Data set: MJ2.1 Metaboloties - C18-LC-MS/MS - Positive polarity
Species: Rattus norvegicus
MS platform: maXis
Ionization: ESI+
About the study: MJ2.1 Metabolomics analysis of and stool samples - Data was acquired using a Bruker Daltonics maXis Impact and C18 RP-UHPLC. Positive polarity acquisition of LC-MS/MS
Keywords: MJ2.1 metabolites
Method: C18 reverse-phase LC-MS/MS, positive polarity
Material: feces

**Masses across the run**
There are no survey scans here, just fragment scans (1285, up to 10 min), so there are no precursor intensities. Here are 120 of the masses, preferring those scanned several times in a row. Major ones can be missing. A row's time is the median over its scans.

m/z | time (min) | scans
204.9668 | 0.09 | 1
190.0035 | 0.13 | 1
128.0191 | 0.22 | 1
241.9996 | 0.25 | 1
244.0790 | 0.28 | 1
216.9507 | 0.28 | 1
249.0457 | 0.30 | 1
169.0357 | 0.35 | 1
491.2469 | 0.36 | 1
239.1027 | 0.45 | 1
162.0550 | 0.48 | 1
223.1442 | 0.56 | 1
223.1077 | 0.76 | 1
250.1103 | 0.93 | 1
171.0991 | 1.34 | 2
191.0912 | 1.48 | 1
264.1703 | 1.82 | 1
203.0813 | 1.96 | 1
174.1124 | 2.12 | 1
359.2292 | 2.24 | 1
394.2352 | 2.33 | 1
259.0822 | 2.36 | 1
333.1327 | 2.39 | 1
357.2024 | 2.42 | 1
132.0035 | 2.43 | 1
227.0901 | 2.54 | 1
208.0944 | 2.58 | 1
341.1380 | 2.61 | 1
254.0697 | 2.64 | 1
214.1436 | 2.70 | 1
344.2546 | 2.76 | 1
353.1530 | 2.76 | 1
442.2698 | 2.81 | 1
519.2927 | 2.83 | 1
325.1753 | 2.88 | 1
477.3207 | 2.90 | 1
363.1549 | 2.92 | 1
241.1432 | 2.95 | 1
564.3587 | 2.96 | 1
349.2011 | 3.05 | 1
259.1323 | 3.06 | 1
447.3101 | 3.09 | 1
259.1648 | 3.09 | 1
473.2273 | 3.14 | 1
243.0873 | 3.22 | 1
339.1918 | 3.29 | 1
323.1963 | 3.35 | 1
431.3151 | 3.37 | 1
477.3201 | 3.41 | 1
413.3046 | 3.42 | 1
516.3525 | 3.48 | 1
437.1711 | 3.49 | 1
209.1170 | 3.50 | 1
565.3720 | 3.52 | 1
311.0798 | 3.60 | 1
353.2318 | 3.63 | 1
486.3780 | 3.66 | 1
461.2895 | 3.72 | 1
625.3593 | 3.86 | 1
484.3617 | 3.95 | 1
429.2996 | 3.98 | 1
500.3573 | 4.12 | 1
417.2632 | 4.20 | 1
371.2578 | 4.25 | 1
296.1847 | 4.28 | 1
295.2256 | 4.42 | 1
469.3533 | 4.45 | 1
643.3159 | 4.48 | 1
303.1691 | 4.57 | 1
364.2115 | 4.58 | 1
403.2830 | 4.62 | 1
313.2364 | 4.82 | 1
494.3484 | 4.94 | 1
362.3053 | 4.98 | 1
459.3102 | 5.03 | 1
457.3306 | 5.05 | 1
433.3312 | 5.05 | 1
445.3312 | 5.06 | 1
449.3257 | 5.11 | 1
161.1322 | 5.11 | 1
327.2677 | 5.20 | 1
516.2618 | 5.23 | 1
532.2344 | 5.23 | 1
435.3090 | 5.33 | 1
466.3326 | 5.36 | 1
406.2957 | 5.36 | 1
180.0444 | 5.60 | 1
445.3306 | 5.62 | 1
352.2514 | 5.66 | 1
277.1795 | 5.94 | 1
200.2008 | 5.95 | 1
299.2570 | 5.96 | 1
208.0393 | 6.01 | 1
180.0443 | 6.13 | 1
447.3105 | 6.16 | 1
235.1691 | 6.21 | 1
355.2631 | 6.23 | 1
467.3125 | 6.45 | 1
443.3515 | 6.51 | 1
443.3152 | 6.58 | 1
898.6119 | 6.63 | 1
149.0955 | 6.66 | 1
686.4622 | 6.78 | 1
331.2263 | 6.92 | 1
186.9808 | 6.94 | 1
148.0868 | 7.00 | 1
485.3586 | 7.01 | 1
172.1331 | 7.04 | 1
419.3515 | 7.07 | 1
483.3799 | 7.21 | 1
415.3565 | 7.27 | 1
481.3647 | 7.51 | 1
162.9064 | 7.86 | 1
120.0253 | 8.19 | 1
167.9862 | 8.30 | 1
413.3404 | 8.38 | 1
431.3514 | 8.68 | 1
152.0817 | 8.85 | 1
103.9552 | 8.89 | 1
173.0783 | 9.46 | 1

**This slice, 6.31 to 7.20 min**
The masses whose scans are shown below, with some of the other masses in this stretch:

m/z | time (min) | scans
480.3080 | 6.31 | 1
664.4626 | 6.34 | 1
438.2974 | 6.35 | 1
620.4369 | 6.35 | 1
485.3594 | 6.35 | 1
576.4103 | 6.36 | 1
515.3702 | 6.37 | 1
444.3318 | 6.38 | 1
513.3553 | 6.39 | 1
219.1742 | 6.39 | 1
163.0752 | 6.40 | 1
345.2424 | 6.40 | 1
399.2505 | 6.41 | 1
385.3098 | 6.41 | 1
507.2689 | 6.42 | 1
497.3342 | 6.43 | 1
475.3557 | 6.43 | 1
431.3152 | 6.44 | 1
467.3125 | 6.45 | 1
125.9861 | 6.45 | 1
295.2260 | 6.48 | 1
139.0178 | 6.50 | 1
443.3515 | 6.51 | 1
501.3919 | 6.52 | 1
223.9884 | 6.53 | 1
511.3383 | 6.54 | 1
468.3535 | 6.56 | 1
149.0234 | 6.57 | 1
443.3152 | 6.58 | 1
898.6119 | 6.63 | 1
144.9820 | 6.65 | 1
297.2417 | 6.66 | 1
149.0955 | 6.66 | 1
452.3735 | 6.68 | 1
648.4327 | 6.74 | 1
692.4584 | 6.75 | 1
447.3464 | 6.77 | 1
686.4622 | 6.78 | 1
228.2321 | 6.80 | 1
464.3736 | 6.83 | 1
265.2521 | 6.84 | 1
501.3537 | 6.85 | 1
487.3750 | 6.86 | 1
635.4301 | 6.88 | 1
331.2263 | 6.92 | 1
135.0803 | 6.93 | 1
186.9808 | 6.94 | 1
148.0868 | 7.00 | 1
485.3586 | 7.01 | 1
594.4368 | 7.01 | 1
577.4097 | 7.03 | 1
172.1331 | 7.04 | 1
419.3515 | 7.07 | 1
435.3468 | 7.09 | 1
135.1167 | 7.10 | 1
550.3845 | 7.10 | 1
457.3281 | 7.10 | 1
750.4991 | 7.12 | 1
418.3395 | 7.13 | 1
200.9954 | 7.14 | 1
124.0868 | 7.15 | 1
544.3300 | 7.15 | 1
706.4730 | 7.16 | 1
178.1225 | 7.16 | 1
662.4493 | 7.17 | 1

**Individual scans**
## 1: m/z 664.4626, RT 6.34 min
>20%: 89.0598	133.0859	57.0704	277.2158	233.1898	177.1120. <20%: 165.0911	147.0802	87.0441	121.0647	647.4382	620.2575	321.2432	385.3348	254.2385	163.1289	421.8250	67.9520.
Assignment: C34H66NO11+; most likely C34H62O11 as [M+NH4]+. No structure assigned.
Fragment ions: m/z 647.4382 C34H63O11+ (loss of NH3) | m/z 321.2432 C20H33O3+ | m/z 277.2158 C18H29O2+ | m/z 233.1898 C16H25O+ | m/z 177.1120 C8H17O4+ | m/z 165.0911 C10H13O2+ | m/z 147.0802 C10H11O+ | m/z 133.0859 C6H13O3+ | m/z 121.0647 C8H9O+ | m/z 89.0598 C4H9O2+ | m/z 87.0441 C4H7O2+ | m/z 57.0704 C4H9+
Ranked candidates for C34H62O11 [M+NH4]+: Oxtoxynol-10, CC(C)(C)CC(C)(C)c1ccc(OCCOCCOCCOCCOCCOCCOCCOCCOCCOCCO)cc1 0.48 | CCCCCCCCc1ccc(OCCOCCOCCOCCOCCOCCOCCOCCOCCOCCO)cc1 0.10 | none of these 0.42

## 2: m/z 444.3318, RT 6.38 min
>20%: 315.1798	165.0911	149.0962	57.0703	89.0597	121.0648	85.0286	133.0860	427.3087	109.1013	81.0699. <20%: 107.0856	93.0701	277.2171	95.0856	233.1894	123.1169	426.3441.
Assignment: C24H46NO6+; most likely C24H42O6 as [M+NH4]+. No structure assigned.
Fragment ions: m/z 315.1798 C16H27O6+ | m/z 233.1894 C16H25O+ | m/z 165.0911 C10H13O2+ | m/z 149.0962 C10H13O+ | m/z 123.1169 C9H15+ | m/z 121.0648 C8H9O+ | m/z 109.1013 C8H13+ | m/z 107.0856 C8H11+ | m/z 95.0856 C7H11+ | m/z 93.0701 C7H9+ | m/z 85.0286 C4H5O2+ | m/z 81.0699 C6H9+ | m/z 57.0703 C4H9+
Ranked candidates for C24H42O6 [M+NH4]+: CC(C)(C)CC(C)(C)c1ccc(OCCOCCOCCOCCOCCO)cc1 0.15 | none of these 0.85

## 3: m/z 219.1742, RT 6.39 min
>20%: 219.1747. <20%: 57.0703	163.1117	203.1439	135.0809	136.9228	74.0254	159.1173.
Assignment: Composition C15H23O+; not identified further.
Fragment ions: m/z 219.1747 precursor | m/z 203.1439 C14H19O+ (loss of CH4) | m/z 163.1117 C11H15O+ (loss of C4H8) | m/z 159.1173 C12H15+ (loss of C3H8O) | m/z 135.0809 C9H11O+ (loss of C6H12) | m/z 57.0703 C4H9+

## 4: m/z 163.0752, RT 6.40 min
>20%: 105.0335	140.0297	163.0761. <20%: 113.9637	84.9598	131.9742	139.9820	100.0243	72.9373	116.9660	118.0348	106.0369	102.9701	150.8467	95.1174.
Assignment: Composition C10H11O2+; not identified further.

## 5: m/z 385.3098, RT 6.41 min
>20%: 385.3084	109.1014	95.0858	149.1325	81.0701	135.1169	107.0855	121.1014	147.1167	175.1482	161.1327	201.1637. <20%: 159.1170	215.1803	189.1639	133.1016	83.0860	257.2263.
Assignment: Composition C26H41O2+; not identified further. Class: Steroids and steroid derivatives.
Fragment ions: m/z 385.3084 precursor | m/z 257.2263 C19H29+ | m/z 215.1803 C16H23+ | m/z 201.1637 C15H21+ | m/z 189.1639 C14H21+ | m/z 175.1482 C13H19+ | m/z 161.1327 C12H17+ | m/z 159.1170 C12H15+ | m/z 149.1325 C11H17+ | m/z 147.1167 C11H15+ | m/z 135.1169 C10H15+ | m/z 133.1016 C10H13+ | m/z 121.1014 C9H13+ | m/z 109.1014 C8H13+ | m/z 107.0855 C8H11+ | m/z 95.0858 C7H11+ | m/z 83.0860 C6H11+ | m/z 81.0701 C6H9+

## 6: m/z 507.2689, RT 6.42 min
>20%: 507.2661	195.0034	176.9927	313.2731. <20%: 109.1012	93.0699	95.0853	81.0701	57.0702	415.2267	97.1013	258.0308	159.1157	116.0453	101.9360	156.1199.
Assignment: Small ions: 109.1012 C8H13+, 97.1013 C7H13+, 95.0853 C7H11+, 93.0699 C7H9+, 81.0701 C6H9+, 57.0702 C4H9+. No formula scored well. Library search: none.

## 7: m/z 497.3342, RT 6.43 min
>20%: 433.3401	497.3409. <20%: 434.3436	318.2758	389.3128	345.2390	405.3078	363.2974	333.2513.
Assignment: Ranked ion formulas (unconfirmed): C23H50N2O7P+ 0.11. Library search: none.

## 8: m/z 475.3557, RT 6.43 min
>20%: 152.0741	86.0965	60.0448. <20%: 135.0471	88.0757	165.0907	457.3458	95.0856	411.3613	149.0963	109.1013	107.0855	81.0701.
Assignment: Small ions: 88.0757 C4H10NO+, 86.0965 C5H12N+, 60.0448 C2H6NO+. Often a marker: 86.0965 (leucine or isoleucine immonium); isomers are possible. Ranked ion formulas (unconfirmed): C25H51N2O4S+ 0.45. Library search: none.

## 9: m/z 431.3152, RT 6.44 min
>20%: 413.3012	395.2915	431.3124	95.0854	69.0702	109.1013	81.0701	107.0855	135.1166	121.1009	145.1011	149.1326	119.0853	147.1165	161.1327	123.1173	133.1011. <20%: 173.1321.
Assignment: Small ions: 173.1321 C13H17+, 161.1327 C12H17+, 149.1326 C11H17+, 147.1165 C11H15+, 145.1011 C11H13+, 135.1166 C10H15+, 133.1011 C10H13+, 123.1173 C9H15+, 121.1009 C9H13+, 119.0853 C9H11+, 109.1013 C8H13+, 107.0855 C8H11+, 95.0854 C7H11+, 81.0701 C6H9+, 69.0702 C5H9+. No formula scored well. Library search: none.

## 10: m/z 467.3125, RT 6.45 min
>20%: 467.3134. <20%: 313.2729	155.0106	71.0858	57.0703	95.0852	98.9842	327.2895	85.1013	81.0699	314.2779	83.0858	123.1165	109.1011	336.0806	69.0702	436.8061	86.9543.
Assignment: Tentative composition C28H44NaO4+. This ion alone may not settle the call.
Fragment ions: m/z 467.3134 precursor | m/z 327.2895 C20H39O3+ | m/z 313.2729 C19H37O3+ | m/z 123.1165 C9H15+ | m/z 109.1011 C8H13+ | m/z 95.0852 C7H11+ | m/z 85.1013 C6H13+ | m/z 83.0858 C6H11+ | m/z 81.0699 C6H9+ | m/z 71.0858 C5H11+ | m/z 69.0702 C5H9+ | m/z 57.0703 C4H9+

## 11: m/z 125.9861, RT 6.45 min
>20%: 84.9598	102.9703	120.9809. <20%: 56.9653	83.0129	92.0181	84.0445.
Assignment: Reads as calcium adduct ion (CaC3H4NO2+).

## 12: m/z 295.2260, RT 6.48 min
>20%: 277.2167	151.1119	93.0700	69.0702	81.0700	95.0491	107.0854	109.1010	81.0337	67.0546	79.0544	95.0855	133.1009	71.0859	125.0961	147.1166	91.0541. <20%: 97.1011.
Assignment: C18H31O3+; most likely C18H30O3 as [M+H]+. No structure assigned. Class: Fatty Acyls.
Fragment ions: m/z 277.2167 C18H29O2+ (loss of H2O) | m/z 151.1119 C10H15O+ | m/z 147.1166 C11H15+ | m/z 133.1009 C10H13+ | m/z 125.0961 C8H13O+ | m/z 109.1010 C8H13+ | m/z 107.0854 C8H11+ | m/z 97.1011 C7H13+ | m/z 95.0855 C7H11+ | m/z 95.0491 C6H7O+ | m/z 93.0700 C7H9+ | m/z 91.0541 C7H7+ | m/z 81.0700 C6H9+ | m/z 81.0337 C5H5O+ | m/z 79.0544 C6H7+ | m/z 71.0859 C5H11+ | m/z 69.0702 C5H9+ | m/z 67.0546 C5H7+

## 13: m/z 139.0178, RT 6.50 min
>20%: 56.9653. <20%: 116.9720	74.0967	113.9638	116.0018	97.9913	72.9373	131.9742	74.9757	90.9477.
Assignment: Reads as inorganic or metal-containing ion.

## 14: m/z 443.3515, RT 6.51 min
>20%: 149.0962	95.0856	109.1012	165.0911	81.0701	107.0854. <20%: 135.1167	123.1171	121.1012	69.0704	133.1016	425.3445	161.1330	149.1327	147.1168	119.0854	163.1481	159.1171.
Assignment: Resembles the [M+H]+ spectrum of 11-oxo-alpha-amyrin (CC1CCC2(C)CCC3(C)C(=CC(=O)C4C5(C)CCC(O)C(C)(C)C5CCC43C)C2C1C, m/z 441.3727); the precursor differs by +O -CH2. 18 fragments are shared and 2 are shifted. Ion C29H47O3+, neutral C29H46O3. Treat the relationship as a lead only.
Fragment ions: m/z 165.0911 C10H13O2+ | m/z 163.1481 C12H19+ | m/z 161.1330 C12H17+ | m/z 159.1171 C12H15+ | m/z 149.1327 C11H17+ | m/z 149.0962 C10H13O+ | m/z 147.1168 C11H15+ | m/z 135.1167 C10H15+ | m/z 133.1016 C10H13+ | m/z 123.1171 C9H15+ | m/z 121.1012 C9H13+ | m/z 119.0854 C9H11+ | m/z 109.1012 C8H13+ | m/z 107.0854 C8H11+ | m/z 95.0856 C7H11+ | m/z 81.0701 C6H9+ | m/z 69.0704 C5H9+

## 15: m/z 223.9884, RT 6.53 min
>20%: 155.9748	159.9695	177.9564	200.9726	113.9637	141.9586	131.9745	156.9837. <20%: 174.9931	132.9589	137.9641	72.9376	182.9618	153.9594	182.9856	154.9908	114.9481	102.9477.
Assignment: Reads as inorganic or metal-containing ion.

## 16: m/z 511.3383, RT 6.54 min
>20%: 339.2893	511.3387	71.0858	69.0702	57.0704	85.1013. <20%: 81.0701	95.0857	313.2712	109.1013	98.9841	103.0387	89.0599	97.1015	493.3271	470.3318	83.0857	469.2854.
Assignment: Composition C30H48NaO5+; not identified further. This ion alone may not settle the call.
Fragment ions: m/z 511.3387 precursor | m/z 493.3271 C30H46NaO4+ (loss of H2O) | m/z 339.2893 C21H39O3+ | m/z 109.1013 C8H13+ | m/z 103.0387 C4H7O3+ | m/z 97.1015 C7H13+ | m/z 95.0857 C7H11+ | m/z 85.1013 C6H13+ | m/z 83.0857 C6H11+ | m/z 81.0701 C6H9+ | m/z 71.0858 C5H11+ | m/z 69.0702 C5H9+ | m/z 57.0704 C4H9+

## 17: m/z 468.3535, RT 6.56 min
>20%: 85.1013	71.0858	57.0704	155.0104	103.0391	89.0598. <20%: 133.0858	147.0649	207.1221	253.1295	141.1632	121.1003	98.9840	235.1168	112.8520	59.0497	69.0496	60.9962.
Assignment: C23H50NO8+; most likely C23H46O8 as [M+NH4]+. No structure assigned. Class: Carboxylic acids and derivatives.
Fragment ions: m/z 235.1168 C10H19O6+ | m/z 207.1221 C9H19O5+ | m/z 147.0649 C6H11O4+ | m/z 141.1632 C10H21+ | m/z 133.0858 C6H13O3+ | m/z 121.1003 C9H13+ | m/z 103.0391 C4H7O3+ | m/z 89.0598 C4H9O2+ | m/z 85.1013 C6H13+ | m/z 71.0858 C5H11+ | m/z 59.0497 C3H7O+ | m/z 57.0704 C4H9+
Ranked candidates for C23H46O8 [M+NH4]+: CCCCCCCCCCOCC(C)OCCOCCOCCOCCOCC(=O)O (in silico) 0.15 | none of these 0.85

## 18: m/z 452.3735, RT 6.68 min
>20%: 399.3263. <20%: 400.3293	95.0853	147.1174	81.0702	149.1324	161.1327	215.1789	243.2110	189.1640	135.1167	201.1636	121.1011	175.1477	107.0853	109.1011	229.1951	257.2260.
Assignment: C27H50NO4+; most likely C27H46O4 as [M+NH4]+. No structure assigned. Class: Steroids and steroid derivatives.
Fragment ions: m/z 399.3263 C27H43O2+ (loss of 2 H2O + NH3) | m/z 243.2110 C18H27+ | m/z 215.1789 C16H23+ | m/z 201.1636 C15H21+ | m/z 189.1640 C14H21+ | m/z 161.1327 C12H17+ | m/z 149.1324 C11H17+ | m/z 147.1174 C11H15+ | m/z 135.1167 C10H15+ | m/z 121.1011 C9H13+ | m/z 95.0853 C7H11+ | m/z 81.0702 C6H9+
Ranked candidates for C27H46O4 [M+NH4]+: 3beta,7beta-Dihydroxy-5beta-cholestan-26-oic acid, CC(CCCC(C)C1CCC2C3C(O)CC4CC(O)CCC4(C)C3CCC12C)C(=O)O 0.29 | 3beta,12alpha-Dihydroxy-5beta-cholestan-26-oic acid, CC(CCCC(C)C1CCC2C3CCC4CC(O)CCC4(C)C3CC(O)C12C)C(=O)O 0.10 | none of these 0.61

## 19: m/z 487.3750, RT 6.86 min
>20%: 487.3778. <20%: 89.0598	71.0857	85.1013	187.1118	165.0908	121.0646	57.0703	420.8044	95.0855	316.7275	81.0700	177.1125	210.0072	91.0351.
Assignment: Small ions: 95.0855 C7H11+, 89.0598 C4H9O2+, 85.1013 C6H13+, 81.0700 C6H9+, 71.0857 C5H11+, 57.0703 C4H9+. Often a marker: 89.0598 (polyethylene glycol unit); isomers are possible. Ranked ion formulas (unconfirmed): C29H52NaO4+ 0.18; C26H51N2O6+ 0.09. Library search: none.

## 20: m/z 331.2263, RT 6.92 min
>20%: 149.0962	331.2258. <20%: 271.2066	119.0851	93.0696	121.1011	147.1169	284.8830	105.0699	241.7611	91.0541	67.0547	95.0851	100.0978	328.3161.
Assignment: C21H31O3+; most likely C21H30O3 as [M+H]+. No structure assigned.
Fragment ions: m/z 331.2258 precursor | m/z 271.2066 C19H27O+ (loss of C2H4O2) | m/z 149.0962 C10H13O+ | m/z 147.1169 C11H15+ | m/z 121.1011 C9H13+ | m/z 119.0851 C9H11+ | m/z 105.0699 C8H9+ | m/z 95.0851 C7H11+ | m/z 93.0696 C7H9+ | m/z 91.0541 C7H7+ | m/z 67.0547 C5H7+
Ranked candidates for C21H30O3 [M+H]+: COC(=O)C1(C)CCCC2(C)C1CCC1=CC(=O)C3(C)CCC12C3 0.38 | COC(=O)C1(C)CCCC2(C)C3CC4C(=O)CC3(C=C4C)CCC12 0.16 | Totarol-19-Carboxylic Acid, Methyl Ester, COC(=O)C1(C)CCCC2(C)c3ccc(O)c(C(C)C)c3CCC12 0.05 | C=C1C(=O)C23CCC1CC2C1(C)CCCC(C)(C(=O)OC)C1CC3 0.04 | 15-Oxo-kaur-16-en-19-oic acid methyl ester, C=C1C(=O)C23CCC4C(C)(C(=O)OC)CCCC4(C)C2CCC1C3 0.04 | none of these 0.33

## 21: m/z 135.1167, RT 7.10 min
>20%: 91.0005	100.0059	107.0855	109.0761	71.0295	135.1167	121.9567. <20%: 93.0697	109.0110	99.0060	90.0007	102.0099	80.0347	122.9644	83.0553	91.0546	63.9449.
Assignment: Composition C10H15+; not identified further. Possibly formed in the source. Some main peaks are unassigned, so the spectrum may be mixed.

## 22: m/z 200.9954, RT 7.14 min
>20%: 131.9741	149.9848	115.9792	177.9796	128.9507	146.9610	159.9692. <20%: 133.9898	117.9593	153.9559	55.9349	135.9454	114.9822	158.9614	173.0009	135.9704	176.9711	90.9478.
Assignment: Reads as inorganic or metal-containing ion.

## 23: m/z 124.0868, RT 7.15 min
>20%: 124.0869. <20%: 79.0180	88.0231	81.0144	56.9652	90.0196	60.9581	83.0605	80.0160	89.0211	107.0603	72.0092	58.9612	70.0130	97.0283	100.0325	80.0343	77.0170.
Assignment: Tentative composition C6H10N3+.

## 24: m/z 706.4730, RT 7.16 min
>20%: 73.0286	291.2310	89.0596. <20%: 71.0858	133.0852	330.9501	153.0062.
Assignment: C36H68NO12+; most likely C36H64O12 as [M+NH4]+. No structure assigned. A better scan would help confirm this.
Fragment ions: m/z 291.2310 C19H31O2+ | m/z 133.0852 C6H13O3+ | m/z 89.0596 C4H9O2+ | m/z 73.0286 C3H5O2+ | m/z 71.0858 C5H11+
Ranked candidates for C36H64O12 [M+NH4]+: CCCCCCCCCc1ccc(OCCOCCOCCOCCOCCOCCOCCOCCOCCOCCOC=O)cc1 (in silico) 0.12 | CCCCCCCCCc1ccc(OCCOCCOCCOCCOCCOCCOCCOCCOCCOCC(=O)OC)cc1 0.06 | CCCCCCCCCc1ccc(OCCOCCOCCOCCOCCOCCOCCOCCOCCOCCC(=O)O)cc1 0.06 | none of these 0.76

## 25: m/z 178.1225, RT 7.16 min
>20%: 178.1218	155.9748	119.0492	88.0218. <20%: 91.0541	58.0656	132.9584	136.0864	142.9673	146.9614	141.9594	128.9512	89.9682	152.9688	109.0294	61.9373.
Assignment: Composition C11H16NO+; not identified further.

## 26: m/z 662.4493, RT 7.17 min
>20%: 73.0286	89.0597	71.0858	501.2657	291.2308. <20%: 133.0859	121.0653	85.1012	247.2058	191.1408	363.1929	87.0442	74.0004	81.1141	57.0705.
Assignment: C34H64NO11+; most likely C34H60O11 as [M+NH4]+. No structure assigned. Class: Benzene and substituted derivatives.
Fragment ions: m/z 291.2308 C19H31O2+ | m/z 247.2058 C17H27O+ | m/z 133.0859 C6H13O3+ | m/z 121.0653 C8H9O+ | m/z 89.0597 C4H9O2+ | m/z 87.0442 C4H7O2+ | m/z 85.1012 C6H13+ | m/z 73.0286 C3H5O2+ | m/z 71.0858 C5H11+ | m/z 57.0705 C4H9+
Ranked candidates for C34H60O11 [M+NH4]+: CCCCCCCCCc1ccc(OCCOCCOCCOCCOCCOCCOCCOCCOCCOC=O)cc1 (in silico) 0.14 | CCCCCCCCCc1ccc(OCCOCCOCCOCCOCCOCCOCCOCCOCCC(=O)O)cc1 0.13 | CCCCCCCCCc1ccc(OCCOCCOCCOCCOCCOCCOCCOCCOCC(=O)OC)cc1 0.05 | none of these 0.68

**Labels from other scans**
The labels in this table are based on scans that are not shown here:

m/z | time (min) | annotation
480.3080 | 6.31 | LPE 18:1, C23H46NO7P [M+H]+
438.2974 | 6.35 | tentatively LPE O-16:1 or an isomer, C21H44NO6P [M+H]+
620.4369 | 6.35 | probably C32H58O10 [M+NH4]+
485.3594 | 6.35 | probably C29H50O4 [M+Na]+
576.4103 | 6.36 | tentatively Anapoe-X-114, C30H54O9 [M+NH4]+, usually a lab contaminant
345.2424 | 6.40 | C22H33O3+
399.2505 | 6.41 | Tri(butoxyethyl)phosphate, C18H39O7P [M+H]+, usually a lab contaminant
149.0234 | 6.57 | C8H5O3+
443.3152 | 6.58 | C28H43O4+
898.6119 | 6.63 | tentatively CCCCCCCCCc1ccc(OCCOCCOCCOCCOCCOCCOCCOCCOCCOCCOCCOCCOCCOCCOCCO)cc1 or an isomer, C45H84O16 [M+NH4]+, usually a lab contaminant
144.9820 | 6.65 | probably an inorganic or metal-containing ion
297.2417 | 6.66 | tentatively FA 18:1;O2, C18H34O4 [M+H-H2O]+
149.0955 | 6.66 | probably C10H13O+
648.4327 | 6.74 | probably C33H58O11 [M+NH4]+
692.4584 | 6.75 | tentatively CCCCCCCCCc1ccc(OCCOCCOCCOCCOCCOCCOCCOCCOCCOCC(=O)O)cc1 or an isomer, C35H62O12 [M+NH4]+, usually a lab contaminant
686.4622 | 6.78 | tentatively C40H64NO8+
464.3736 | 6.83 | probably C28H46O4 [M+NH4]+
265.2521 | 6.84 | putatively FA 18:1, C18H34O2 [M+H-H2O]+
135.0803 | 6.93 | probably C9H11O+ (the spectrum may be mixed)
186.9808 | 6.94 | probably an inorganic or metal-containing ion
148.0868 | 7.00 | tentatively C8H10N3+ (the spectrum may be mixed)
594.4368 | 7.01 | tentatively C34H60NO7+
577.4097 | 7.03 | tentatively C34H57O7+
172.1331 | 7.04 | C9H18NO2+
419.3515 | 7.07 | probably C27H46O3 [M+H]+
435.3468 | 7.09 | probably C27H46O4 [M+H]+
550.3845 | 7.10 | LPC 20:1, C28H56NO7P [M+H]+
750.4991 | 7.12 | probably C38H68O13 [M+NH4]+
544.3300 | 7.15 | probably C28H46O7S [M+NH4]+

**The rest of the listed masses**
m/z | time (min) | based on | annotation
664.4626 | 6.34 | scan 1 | probably C34H62O11 [M+NH4]+
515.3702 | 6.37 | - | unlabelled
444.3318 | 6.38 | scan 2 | probably C24H42O6 [M+NH4]+
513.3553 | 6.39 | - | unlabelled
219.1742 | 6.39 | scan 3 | C15H23O+
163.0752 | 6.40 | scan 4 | probably C10H11O2+
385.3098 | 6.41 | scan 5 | C26H41O2+
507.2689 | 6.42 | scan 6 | unlabelled
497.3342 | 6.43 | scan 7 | unlabelled
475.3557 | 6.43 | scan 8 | unlabelled
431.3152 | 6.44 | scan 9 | unlabelled
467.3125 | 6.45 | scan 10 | tentatively C28H44NaO4+
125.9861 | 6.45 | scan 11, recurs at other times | probably a calcium adduct ion (perhaps background, or a peak's tail)
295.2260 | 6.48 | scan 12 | probably C18H30O3 [M+H]+
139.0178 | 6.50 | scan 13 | probably an inorganic or metal-containing ion
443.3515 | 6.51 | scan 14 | probably C29H46O3 [M+H]+
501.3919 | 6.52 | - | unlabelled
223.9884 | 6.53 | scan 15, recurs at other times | probably an inorganic or metal-containing ion (perhaps background, or a peak's tail)
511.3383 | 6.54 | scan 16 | probably C30H48NaO5+
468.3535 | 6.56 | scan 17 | probably C23H46O8 [M+NH4]+
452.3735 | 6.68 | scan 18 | probably C27H46O4 [M+NH4]+
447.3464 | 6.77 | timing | probably [M+H]+ of the molecule that gives 464.3736 (C28H46O4)
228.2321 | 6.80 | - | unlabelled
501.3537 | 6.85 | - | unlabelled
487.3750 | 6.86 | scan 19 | unlabelled
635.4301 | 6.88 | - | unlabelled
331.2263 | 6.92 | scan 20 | probably C21H30O3 [M+H]+
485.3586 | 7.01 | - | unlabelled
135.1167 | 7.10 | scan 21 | probably C10H15+ (the spectrum may be mixed)
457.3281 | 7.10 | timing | probably [M+Na]+ of the molecule that gives 435.3468 (C27H46O4)
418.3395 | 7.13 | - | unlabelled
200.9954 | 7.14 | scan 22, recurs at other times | probably an inorganic or metal-containing ion (perhaps background, or a peak's tail)
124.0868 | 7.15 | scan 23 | tentatively C6H10N3+
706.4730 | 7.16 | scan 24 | probably C36H64O12 [M+NH4]+
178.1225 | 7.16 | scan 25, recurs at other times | probably C11H16NO+ (perhaps background, or a peak's tail)
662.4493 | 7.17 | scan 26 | probably C34H60O11 [M+NH4]+

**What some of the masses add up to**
- At 6.83 min, 2 masses probably come from one molecule, C28H46O4: 464.3736 [M+NH4]+ and 447.3464 [M+H]+.
- At 7.09 min, 2 masses probably come from one molecule, C27H46O4: 435.3468 [M+H]+ and 457.3281 [M+Na]+.